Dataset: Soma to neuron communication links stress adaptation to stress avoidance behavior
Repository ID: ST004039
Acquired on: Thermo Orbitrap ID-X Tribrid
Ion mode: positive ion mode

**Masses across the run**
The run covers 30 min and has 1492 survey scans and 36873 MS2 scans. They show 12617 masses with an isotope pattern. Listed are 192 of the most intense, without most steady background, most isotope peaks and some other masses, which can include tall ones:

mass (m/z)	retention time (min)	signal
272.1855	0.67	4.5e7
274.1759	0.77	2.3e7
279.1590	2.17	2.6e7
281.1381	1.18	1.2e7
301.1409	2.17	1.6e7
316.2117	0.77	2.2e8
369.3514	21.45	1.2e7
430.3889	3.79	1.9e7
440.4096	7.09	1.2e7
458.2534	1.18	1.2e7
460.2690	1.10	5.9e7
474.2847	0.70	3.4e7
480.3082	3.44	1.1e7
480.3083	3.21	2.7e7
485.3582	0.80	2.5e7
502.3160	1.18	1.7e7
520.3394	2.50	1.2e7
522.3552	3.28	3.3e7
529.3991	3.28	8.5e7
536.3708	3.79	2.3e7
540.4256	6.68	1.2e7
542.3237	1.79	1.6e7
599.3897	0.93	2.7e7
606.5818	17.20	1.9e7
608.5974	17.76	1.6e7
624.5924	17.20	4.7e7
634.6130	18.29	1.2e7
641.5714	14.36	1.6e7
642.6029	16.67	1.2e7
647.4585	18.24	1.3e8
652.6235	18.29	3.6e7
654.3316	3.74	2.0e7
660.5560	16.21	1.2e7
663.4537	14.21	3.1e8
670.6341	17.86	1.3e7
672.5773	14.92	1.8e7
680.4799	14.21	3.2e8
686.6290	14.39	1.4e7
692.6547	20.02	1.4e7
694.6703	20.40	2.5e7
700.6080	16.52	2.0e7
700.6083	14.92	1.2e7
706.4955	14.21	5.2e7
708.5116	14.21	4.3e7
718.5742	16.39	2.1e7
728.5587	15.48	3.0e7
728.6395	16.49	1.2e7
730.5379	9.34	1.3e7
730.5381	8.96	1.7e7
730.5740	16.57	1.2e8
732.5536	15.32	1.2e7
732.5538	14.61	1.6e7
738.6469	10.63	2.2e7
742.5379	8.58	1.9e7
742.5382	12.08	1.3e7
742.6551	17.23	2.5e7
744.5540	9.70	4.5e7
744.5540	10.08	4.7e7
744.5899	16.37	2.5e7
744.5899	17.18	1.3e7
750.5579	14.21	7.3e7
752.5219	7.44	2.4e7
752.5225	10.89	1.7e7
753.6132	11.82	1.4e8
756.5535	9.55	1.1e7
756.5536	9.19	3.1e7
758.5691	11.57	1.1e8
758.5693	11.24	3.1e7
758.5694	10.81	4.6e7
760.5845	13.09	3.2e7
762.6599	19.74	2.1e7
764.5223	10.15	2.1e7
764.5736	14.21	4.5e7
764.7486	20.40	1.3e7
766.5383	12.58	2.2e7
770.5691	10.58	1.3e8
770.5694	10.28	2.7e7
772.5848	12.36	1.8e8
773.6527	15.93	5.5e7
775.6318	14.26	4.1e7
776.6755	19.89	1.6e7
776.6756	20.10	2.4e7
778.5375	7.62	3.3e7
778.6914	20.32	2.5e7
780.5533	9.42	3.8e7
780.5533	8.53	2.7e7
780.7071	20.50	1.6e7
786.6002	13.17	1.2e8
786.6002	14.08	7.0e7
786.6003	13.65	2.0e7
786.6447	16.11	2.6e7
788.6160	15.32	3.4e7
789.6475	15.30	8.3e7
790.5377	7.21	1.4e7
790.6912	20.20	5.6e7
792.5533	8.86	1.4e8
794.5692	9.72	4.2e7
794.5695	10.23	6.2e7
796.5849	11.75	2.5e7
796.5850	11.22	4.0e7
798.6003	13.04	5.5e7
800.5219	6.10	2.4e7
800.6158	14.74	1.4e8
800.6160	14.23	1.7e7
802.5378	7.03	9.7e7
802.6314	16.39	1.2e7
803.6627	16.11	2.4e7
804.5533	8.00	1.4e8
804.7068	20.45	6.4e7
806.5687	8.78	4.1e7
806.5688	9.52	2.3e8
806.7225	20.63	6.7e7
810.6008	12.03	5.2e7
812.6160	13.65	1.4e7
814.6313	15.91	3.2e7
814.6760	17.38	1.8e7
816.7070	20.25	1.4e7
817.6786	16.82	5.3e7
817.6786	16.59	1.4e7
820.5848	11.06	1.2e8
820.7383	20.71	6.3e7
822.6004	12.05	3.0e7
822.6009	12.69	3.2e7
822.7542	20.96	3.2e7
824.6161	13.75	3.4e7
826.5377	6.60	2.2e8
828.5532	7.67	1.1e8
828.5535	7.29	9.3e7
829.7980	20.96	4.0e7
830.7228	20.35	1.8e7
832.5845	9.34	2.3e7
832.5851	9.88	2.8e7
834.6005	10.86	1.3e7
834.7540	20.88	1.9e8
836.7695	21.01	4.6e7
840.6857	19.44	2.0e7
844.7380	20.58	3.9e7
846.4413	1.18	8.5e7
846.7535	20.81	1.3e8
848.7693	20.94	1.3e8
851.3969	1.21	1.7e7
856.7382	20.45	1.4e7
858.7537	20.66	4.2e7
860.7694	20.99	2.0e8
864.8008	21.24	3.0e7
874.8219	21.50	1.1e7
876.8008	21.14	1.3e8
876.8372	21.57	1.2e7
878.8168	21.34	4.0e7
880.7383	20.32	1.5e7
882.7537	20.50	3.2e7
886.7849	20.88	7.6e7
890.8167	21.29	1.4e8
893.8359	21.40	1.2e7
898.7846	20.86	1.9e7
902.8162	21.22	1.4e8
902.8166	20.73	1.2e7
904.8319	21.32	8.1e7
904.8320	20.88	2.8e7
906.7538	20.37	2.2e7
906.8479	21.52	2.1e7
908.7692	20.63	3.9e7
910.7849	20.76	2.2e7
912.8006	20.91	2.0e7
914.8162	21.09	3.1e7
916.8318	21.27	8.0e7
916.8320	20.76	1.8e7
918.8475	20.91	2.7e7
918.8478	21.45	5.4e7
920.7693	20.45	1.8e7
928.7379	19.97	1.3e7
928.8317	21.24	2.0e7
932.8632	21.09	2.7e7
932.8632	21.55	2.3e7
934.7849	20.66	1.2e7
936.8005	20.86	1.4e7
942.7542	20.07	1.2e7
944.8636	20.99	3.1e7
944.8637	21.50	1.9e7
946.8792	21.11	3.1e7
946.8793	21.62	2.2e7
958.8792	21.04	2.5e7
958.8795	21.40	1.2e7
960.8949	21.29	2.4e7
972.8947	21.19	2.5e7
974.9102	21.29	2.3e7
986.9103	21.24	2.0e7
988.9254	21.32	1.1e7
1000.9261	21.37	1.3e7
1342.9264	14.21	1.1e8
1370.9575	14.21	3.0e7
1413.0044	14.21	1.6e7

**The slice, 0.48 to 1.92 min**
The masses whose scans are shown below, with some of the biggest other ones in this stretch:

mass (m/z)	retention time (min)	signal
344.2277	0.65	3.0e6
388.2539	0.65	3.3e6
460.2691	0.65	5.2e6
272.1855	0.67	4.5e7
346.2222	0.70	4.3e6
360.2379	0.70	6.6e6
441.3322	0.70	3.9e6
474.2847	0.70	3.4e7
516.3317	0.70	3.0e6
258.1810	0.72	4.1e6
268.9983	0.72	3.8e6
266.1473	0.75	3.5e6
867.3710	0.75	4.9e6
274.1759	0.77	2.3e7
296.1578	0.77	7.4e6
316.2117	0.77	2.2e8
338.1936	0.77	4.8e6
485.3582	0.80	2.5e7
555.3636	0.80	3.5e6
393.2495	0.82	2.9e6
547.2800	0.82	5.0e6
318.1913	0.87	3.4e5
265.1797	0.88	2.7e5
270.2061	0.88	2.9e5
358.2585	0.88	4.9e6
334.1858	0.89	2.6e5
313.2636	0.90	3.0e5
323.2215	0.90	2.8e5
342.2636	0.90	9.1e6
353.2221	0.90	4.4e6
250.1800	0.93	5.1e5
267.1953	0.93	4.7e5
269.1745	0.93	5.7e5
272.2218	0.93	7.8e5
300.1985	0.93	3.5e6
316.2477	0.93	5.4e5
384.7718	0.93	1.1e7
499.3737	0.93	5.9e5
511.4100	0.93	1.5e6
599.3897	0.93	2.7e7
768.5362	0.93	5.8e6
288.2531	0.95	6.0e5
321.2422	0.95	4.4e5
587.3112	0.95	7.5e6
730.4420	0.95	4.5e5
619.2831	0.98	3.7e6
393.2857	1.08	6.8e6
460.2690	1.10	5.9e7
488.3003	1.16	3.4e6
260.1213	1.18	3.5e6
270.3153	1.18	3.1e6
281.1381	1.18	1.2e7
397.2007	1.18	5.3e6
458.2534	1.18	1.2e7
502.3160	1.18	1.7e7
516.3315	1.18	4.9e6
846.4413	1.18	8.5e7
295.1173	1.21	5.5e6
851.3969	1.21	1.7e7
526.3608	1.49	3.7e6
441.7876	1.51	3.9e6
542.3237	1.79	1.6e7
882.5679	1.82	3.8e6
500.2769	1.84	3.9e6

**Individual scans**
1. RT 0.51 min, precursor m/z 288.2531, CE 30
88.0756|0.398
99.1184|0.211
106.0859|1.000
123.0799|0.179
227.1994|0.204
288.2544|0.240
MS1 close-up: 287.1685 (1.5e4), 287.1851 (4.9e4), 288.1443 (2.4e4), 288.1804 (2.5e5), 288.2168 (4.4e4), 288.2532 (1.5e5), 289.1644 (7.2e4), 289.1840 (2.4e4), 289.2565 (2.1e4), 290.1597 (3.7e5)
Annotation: Lauryl diethanolamide, CCCCCCCCCCCC(=O)N(CCO)CCO or a close isomer (C16H33NO3, [M+H]+). Likely class: Fatty Acyls.
Chance of each structure for C16H33NO3 [M+H]+:
Lauryl diethanolamide, CCCCCCCCCCCC(=O)N(CCO)CCO, p=0.16
other, p=0.84
Peaks:
288.2544 C16H34NO3+ (precursor)
227.1994 C14H27O2+ (C2H7NO lost)
123.0799 C8H11O+
106.0859 C4H12NO2+
88.0756 C4H10NO+

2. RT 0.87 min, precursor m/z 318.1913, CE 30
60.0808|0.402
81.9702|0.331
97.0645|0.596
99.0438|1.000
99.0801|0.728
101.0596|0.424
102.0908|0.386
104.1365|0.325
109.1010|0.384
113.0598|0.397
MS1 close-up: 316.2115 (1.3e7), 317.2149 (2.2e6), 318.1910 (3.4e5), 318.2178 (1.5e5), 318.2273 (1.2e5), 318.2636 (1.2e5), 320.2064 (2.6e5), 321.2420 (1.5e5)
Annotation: Ion formula C15H28NO6+; adduct and structure open. A better scan would help confirm this. The spectrum may be mixed.
Peaks:
113.0598 C6H9O2+
109.1010 C8H13+
101.0596 C5H9O2+
99.0801 C6H11O+
99.0438 C5H7O2+
97.0645 C6H9O+

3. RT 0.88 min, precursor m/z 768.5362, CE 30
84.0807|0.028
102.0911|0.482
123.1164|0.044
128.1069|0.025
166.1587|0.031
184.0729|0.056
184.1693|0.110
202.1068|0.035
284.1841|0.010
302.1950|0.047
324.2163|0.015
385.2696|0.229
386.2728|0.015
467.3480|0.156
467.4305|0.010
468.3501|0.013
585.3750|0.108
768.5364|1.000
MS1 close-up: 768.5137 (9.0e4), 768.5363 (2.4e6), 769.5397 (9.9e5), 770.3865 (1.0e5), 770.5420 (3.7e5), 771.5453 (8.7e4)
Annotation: By mass alone: 166.1587 C11H20N+, 128.1069 C7H14NO+, 123.1164 C9H15+, 102.0911 C5H12NO+, 84.0807 C5H10N+.

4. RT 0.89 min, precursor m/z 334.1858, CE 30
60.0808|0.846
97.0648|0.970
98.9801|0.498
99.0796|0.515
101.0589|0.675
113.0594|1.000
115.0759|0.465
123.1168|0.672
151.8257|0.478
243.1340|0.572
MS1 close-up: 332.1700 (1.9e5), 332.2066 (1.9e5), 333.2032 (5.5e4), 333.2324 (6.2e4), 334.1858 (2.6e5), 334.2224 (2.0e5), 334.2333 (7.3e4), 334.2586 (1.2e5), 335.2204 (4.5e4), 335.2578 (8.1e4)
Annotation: Best ion formula, uncertain: C15H28NO7+. The spectrum may be mixed.
Peaks:
123.1168 C9H15+
115.0759 C6H11O2+
113.0594 C6H9O2+
101.0589 C5H9O2+
99.0796 C6H11O+
97.0648 C6H9O+
60.0808 C3H10N+

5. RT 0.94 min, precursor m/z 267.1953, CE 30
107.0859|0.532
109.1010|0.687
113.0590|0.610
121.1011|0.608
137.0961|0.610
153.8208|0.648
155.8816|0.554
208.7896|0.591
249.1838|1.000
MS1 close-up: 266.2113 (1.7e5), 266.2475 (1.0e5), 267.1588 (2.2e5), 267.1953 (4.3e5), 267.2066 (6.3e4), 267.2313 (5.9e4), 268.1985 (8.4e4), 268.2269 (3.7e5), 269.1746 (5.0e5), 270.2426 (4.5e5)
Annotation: Ion formula C16H27O3+; adduct and structure open.
Chance of each structure for C16H26O3 [M+H]+:
3,5-diethyl-5-(2-ethyl-5-oxohexyl)furan-2-one, CCC1=CC(CC)(CC(CC)CCC(C)=O)OC1=O, p=0.14
Ilicic acid, methyl ester, C=C(C(=O)OC)C1CCC2(C)CCCC(C)(O)C2C1, p=0.05
3-[(E)-4,6,8-trimethylnon-2-en-2-yl]oxolane-2,5-dione, CC(=CC(C)CC(C)CC(C)C)C1CC(=O)OC1=O, p=0.04
other, p=0.77
Peaks:
249.1838 C16H25O2+ (H2O lost)
137.0961 C9H13O+
121.1011 C9H13+
113.0590 C6H9O2+
109.1010 C8H13+
107.0859 C8H11+

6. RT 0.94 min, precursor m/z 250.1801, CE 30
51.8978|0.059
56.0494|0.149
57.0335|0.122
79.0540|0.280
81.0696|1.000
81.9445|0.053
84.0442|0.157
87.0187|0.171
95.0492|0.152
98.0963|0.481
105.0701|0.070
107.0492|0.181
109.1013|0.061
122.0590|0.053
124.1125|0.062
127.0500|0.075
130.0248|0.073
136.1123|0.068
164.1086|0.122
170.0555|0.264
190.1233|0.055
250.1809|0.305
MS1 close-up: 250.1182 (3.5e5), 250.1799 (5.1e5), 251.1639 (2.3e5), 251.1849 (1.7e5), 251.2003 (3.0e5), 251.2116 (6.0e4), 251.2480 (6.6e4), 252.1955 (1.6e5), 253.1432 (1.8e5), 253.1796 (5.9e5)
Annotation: Likely formula C15H23NO2 ([M+H]+, ion C15H24NO2+). Likely class: Phenol ethers.
Peaks:
250.1809 C15H24NO2+ (precursor)
190.1233 C12H16NO+ (C3H8O lost)
136.1123 C9H14N+
124.1125 C8H14N+
122.0590 C7H8NO+
109.1013 C8H13+
107.0492 C7H7O+
105.0701 C8H9+
98.0963 C6H12N+
95.0492 C6H7O+
84.0442 C4H6NO+
81.0696 C6H9+
79.0540 C6H7+
57.0335 C3H5O+
56.0494 C3H6N+

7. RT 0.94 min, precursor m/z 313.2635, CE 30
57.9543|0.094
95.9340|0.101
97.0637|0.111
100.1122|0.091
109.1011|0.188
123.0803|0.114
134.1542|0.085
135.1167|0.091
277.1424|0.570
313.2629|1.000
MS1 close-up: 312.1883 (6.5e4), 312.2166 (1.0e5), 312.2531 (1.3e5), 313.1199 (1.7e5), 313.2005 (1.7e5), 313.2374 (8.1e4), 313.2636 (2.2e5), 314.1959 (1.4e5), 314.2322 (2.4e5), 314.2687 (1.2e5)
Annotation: By mass alone: 135.1167 C10H15+, 109.1011 C8H13+, 100.1122 C6H14N+. The spectrum may be mixed.

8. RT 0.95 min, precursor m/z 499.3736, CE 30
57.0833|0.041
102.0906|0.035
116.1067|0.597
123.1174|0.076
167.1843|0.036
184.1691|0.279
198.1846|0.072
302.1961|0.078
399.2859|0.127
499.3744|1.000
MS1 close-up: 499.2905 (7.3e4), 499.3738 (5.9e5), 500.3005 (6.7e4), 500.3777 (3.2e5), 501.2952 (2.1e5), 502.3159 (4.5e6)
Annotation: Likely formula C27H50N2O6 ([M+H]+, ion C27H51N2O6+).
Peaks:
499.3744 C27H51N2O6+ (precursor)
302.1961 C15H28NO5+
198.1846 C12H24NO+
184.1691 C11H22NO+
123.1174 C9H15+
116.1067 C6H14NO+
102.0906 C5H12NO+

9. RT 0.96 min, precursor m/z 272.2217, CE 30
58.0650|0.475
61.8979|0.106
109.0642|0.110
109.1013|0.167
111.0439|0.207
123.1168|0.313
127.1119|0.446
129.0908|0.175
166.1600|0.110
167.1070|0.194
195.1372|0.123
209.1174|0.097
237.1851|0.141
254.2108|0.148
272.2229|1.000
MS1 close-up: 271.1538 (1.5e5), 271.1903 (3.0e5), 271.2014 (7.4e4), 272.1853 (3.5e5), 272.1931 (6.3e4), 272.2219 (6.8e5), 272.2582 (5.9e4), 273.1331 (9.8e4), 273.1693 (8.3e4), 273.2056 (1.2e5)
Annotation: Ion formula C15H30NO3+; adduct and structure open.
Peaks:
272.2229 C15H30NO3+ (precursor)
254.2108 C15H28NO2+ (H2O lost)
237.1851 C15H25O2+ (H2O + NH3 lost)
195.1372 C12H19O2+
129.0908 C7H13O2+
127.1119 C8H15O+
123.1168 C9H15+
111.0439 C6H7O2+
109.1013 C8H13+
109.0642 C7H9O+

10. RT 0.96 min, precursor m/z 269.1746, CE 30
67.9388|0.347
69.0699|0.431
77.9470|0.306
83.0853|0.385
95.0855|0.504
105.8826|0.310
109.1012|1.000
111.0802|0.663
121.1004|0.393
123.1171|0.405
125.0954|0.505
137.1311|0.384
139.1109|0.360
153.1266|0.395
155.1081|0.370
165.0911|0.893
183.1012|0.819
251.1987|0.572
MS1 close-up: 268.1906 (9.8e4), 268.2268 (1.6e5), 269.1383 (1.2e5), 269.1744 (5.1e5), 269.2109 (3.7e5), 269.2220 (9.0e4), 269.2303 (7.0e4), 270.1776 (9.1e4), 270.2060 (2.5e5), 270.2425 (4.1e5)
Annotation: Ion formula C15H25O4+; adduct and structure open.
Chance of each structure for C15H24O4 [M+H]+:
bis(3-methylbut-2-enyl) pentanedioate, CC(C)=CCOC(=O)CCCC(=O)OCC=C(C)C, p=0.16
bis(pent-4-enyl) pentanedioate, C=CCCCOC(=O)CCCC(=O)OCCCC=C, p=0.06
9-prop-2-enoyloxynonyl prop-2-enoate, C=CC(=O)OCCCCCCCCCOC(=O)C=C, p=0.03
other, p=0.75
Peaks:
183.1012 C10H15O3+ (C5H10O lost)
165.0911 C10H13O2+
153.1266 C10H17O+
139.1109 C9H15O+
125.0954 C8H13O+
123.1171 C9H15+
121.1004 C9H13+
111.0802 C7H11O+
109.1012 C8H13+
95.0855 C7H11+
83.0853 C6H11+
69.0699 C5H9+

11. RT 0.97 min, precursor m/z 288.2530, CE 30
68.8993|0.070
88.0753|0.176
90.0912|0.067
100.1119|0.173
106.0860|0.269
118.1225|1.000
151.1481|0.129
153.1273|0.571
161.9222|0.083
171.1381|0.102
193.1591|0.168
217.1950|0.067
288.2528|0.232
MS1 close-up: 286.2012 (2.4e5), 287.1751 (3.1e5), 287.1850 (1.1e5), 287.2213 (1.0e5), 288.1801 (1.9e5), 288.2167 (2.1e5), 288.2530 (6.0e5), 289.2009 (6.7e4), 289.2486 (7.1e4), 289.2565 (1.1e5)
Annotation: Best ion formula, uncertain: C16H34NO3+.
Peaks:
288.2528 C16H34NO3+ (precursor)
217.1950 C16H25+
193.1591 C13H21O+
171.1381 C10H19O2+
153.1273 C10H17O+
151.1481 C11H19+
118.1225 C6H16NO+
106.0860 C4H12NO2+
100.1119 C6H14N+
90.0912 C4H12NO+
88.0753 C4H10NO+

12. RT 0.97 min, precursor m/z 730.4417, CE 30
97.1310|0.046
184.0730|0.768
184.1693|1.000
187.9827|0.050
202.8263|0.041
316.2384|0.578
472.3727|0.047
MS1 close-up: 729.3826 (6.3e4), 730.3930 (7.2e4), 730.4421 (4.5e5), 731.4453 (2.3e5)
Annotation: Precursor ion composition C41H65NO8P+; no structure assigned.
Peaks:
184.1693 C11H22NO+
184.0730 C5H15NO4P+

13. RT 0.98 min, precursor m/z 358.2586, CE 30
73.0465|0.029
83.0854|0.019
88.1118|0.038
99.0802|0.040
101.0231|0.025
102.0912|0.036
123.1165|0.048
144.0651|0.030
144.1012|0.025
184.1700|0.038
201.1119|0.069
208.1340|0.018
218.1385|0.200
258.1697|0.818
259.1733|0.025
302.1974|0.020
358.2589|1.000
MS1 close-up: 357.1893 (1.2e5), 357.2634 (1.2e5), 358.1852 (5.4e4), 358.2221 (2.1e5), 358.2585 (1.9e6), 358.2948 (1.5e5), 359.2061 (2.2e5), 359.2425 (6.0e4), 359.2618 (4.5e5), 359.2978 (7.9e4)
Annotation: Likely formula C19H35NO5 ([M+H]+, ion C19H36NO5+). Likely class: Fatty Acyls.
Chance of each structure for C19H35NO5 [M+H]+:
CCC(CC)(C(=O)OC)C(=O)OCCN1C(C)(C)CC(O)CC1(C)C, p=0.16
CCCCOC(=O)CCC(=O)OCCN1C(C)(C)CC(O)CC1(C)C (in silico), p=0.13
other, p=0.71
Peaks:
358.2589 C19H36NO5+ (precursor)
258.1697 C13H24NO4+
218.1385 C10H20NO4+
201.1119 C10H17O4+
184.1700 C11H22NO+
123.1165 C9H15+
102.0912 C5H12NO+
99.0802 C6H11O+
88.1118 C5H14N+

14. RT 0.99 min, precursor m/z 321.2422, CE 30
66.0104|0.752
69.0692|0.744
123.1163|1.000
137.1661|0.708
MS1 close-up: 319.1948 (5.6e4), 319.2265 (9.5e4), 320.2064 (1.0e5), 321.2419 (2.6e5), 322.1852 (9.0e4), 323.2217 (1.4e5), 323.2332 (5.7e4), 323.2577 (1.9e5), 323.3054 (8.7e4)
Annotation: Likely formula C20H32O3 ([M+H]+, ion C20H33O3+).
Chance of each structure for C20H32O3 [M+H]+:
CC1CCC(C(C)(C)OC(=O)C2CC3CC2C(C)C3C)C(=O)C1, p=0.15
CCC(C)(OC(=O)C1CC2CC1C(C)C2C)C1CCC(=O)CC1, p=0.05
other, p=0.80
Peaks:
123.1163 C9H15+
69.0692 C5H9+
66.0104 C4H2O+•

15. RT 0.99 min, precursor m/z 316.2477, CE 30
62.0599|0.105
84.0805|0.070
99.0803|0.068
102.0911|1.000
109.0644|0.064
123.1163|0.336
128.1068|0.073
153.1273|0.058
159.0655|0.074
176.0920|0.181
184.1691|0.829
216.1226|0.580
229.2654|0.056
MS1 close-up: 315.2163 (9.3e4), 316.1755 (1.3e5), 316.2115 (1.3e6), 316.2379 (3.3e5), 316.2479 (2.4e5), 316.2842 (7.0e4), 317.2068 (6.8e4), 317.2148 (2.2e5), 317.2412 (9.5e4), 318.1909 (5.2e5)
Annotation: Best ion formula, uncertain: C17H34NO4+. The spectrum may be mixed.
Peaks:
216.1226 C10H18NO4+
184.1691 C11H22NO+
176.0920 C7H14NO4+
159.0655 C7H11O4+
153.1273 C10H17O+
128.1068 C7H14NO+
123.1163 C9H15+
109.0644 C7H9O+
102.0911 C5H12NO+
99.0803 C6H11O+
84.0805 C5H10N+
62.0599 C2H8NO+

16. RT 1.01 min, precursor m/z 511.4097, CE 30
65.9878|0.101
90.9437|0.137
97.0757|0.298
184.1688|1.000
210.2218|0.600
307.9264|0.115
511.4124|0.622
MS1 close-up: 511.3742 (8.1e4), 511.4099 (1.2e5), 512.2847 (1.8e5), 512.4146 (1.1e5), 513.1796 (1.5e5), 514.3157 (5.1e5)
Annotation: By mass alone: 97.0757 C5H9N2+.

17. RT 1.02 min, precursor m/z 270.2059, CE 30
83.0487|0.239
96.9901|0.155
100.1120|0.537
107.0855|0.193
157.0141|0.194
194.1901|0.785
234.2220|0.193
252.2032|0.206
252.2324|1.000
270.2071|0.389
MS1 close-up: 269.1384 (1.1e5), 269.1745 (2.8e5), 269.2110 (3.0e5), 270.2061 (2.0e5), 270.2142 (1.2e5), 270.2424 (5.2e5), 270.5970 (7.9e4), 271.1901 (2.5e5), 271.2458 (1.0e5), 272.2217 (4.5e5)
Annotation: Best ion formula, uncertain: C15H28NO3+. This ion alone may not settle the call. The spectrum may be mixed.
Peaks:
270.2071 C15H28NO3+ (precursor)
194.1901 C13H24N+ (C2H4O3 lost)
107.0855 C8H11+
83.0487 C5H7O+

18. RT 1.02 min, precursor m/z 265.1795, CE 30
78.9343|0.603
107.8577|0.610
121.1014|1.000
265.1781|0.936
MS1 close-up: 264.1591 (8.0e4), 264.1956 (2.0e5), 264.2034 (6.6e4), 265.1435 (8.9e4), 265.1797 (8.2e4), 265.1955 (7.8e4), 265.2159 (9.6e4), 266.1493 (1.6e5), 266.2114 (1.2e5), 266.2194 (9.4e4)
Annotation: Best ion formula, uncertain: C16H25O3+. The spectrum may be mixed.

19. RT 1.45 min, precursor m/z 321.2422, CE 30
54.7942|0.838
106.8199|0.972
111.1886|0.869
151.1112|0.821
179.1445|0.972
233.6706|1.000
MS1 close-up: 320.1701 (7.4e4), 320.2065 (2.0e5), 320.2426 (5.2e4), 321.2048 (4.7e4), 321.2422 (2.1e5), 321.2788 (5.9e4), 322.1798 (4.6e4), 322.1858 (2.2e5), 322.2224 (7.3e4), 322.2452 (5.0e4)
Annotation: Ion formula C20H33O3+; adduct and structure open. A better scan would help confirm this. Much of the strong signal is not assigned to this ion.

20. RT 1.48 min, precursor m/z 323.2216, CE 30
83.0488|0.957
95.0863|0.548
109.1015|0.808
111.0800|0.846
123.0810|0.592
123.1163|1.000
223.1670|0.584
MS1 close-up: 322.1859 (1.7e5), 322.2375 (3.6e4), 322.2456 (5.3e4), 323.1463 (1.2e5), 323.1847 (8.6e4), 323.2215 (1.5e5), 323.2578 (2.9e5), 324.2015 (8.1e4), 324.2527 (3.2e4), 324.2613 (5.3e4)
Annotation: Ion formula C19H31O4+; adduct and structure open.
Peaks:
123.1163 C9H15+
123.0810 C8H11O+
111.0800 C7H11O+
109.1015 C8H13+
95.0863 C7H11+
83.0488 C5H7O+

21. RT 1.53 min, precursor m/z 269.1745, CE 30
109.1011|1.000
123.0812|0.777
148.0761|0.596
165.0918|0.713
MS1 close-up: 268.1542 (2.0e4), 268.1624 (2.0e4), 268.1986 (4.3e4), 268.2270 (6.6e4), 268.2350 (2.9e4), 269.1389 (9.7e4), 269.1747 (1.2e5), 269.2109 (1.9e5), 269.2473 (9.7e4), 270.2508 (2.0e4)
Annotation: Best ion formula, uncertain: C15H25O4+. The spectrum may be mixed.

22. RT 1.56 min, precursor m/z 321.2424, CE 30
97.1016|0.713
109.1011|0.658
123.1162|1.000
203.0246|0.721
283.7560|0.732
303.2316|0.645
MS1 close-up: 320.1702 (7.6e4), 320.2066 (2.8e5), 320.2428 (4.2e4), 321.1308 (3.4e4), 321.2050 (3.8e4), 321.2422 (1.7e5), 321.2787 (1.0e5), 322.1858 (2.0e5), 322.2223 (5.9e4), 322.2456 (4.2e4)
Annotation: Ion formula C20H33O3+; adduct and structure open.
Chance of each structure for C20H32O3 [M+H]+:
CC1CCC2C(C)(C)CCCC2(C)C1(O)CCC1=CCOC1=O, p=0.13
CC1CCC2C(C)(C)CCCC2(C)C1(O)CCC1=CC(=O)OC1, p=0.09
other, p=0.78
Peaks:
303.2316 C20H31O2+ (H2O lost)
123.1162 C9H15+
109.1011 C8H13+
97.1016 C7H13+

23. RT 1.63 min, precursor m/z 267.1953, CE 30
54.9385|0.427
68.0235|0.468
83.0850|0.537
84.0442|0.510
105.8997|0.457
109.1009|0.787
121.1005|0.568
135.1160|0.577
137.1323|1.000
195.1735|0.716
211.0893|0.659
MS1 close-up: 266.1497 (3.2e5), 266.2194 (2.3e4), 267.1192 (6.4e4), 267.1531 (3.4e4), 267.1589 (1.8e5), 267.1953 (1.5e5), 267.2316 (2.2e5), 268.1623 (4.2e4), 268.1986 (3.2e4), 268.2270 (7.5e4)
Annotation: Best ion formula, uncertain: C16H27O3+. The spectrum may be mixed.
Chance of each structure for C16H26O3 [M+H]+:
C=C(C)C(O)CCC(C)=CCCC(C)=CC(=O)OC, p=0.14
ethyl (4E)-2-acetyl-5,9-dimethyldeca-4,8-dienoate, CCOC(=O)C(CC=C(C)CCC=C(C)C)C(C)=O, p=0.07
3-[(E)-dodec-1-enyl]oxolane-2,5-dione, CCCCCCCCCCC=CC1CC(=O)OC1=O, p=0.07
3-[(E)-dodec-9-enyl]oxolane-2,5-dione, CCC=CCCCCCCCCC1CC(=O)OC1=O, p=0.03
other, p=0.69
Peaks:
195.1735 C13H23O+ (C3H4O2 lost)
137.1323 C10H17+
135.1160 C10H15+
121.1005 C9H13+
109.1009 C8H13+
83.0850 C6H11+

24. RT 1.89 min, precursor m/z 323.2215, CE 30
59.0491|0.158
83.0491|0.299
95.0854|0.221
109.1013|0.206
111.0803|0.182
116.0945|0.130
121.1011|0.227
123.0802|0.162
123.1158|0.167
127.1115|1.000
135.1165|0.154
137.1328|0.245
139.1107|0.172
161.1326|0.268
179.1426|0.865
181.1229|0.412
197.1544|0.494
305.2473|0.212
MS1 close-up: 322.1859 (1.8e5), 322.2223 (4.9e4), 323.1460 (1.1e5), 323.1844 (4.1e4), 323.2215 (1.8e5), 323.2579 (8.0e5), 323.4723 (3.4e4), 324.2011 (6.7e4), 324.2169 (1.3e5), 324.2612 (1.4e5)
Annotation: Ion formula C19H31O4+; adduct and structure open.
Peaks:
181.1229 C11H17O2+
179.1426 C12H19O+
161.1326 C12H17+
139.1107 C9H15O+
137.1328 C10H17+
135.1165 C10H15+
127.1115 C8H15O+
123.1158 C9H15+
123.0802 C8H11O+
121.1011 C9H13+
111.0803 C7H11O+
109.1013 C8H13+
95.0854 C7H11+
83.0491 C5H7O+
59.0491 C3H7O+

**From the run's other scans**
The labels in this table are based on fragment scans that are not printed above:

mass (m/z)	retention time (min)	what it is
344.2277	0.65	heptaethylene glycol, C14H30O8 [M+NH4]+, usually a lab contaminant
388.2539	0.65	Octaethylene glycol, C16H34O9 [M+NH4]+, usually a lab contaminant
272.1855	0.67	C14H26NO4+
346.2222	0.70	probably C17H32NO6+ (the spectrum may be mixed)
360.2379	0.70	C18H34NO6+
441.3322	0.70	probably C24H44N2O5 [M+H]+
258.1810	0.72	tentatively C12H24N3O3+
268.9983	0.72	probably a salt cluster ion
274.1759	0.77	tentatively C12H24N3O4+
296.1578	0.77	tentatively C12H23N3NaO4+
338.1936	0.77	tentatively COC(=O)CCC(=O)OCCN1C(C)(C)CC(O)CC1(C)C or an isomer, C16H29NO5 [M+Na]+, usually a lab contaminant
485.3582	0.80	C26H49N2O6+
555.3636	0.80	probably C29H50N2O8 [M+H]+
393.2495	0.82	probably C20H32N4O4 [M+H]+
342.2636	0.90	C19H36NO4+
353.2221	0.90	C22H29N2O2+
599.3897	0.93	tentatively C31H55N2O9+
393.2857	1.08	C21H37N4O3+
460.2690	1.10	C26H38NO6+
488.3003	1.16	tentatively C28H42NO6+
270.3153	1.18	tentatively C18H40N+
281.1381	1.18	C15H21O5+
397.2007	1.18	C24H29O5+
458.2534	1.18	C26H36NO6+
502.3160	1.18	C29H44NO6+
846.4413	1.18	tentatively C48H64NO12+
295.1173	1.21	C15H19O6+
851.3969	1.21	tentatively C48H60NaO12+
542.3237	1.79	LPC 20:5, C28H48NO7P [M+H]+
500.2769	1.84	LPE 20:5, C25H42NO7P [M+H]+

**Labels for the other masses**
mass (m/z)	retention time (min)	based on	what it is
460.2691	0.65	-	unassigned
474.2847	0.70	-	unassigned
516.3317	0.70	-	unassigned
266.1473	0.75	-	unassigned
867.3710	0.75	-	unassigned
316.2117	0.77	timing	probably [M+H]+ of the molecule that gives 338.1936 (tentatively COC(=O)CCC(=O)OCCN1C(C)(C)CC(O)CC1(C)C or an isomer), usually a lab contaminant
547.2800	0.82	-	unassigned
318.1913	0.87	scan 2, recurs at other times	probably C15H28NO6+ (the spectrum may be mixed) (perhaps background, or a peak's tail)
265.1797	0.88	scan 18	tentatively C16H25O3+ (the spectrum may be mixed)
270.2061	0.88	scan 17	tentatively C15H28NO3+ (the spectrum may be mixed)
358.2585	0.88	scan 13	probably C19H35NO5 [M+H]+
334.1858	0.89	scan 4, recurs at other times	tentatively C15H28NO7+ (the spectrum may be mixed) (perhaps background, or a peak's tail)
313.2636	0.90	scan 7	unassigned
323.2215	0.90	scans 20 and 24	C19H31O4+
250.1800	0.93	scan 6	probably C15H23NO2 [M+H]+
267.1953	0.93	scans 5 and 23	C16H27O3+
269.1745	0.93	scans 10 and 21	C15H25O4+
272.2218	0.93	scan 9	C15H30NO3+
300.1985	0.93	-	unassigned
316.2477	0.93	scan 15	tentatively C17H34NO4+ (the spectrum may be mixed)
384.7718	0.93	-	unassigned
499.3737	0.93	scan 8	probably C27H50N2O6 [M+H]+
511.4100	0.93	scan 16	unassigned
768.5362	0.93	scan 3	unassigned
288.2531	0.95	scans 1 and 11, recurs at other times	Lauryl diethanolamide or an isomer, C16H33NO3 [M+H]+, usually a lab contaminant (perhaps background, or a peak's tail)
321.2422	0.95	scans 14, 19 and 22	probably C20H32O3 [M+H]+
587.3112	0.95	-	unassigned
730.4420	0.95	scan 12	C41H65NO8P+
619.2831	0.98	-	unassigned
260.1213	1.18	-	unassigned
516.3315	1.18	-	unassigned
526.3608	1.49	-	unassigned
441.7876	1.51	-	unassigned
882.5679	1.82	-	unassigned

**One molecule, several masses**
- At 0.77 min, 2 masses probably come from one molecule, tentatively COC(=O)CCC(=O)OCCN1C(C)(C)CC(O)CC1(C)C or an isomer (C16H29NO5), usually a lab contaminant: 338.1936 [M+Na]+ and 316.2117 [M+H]+.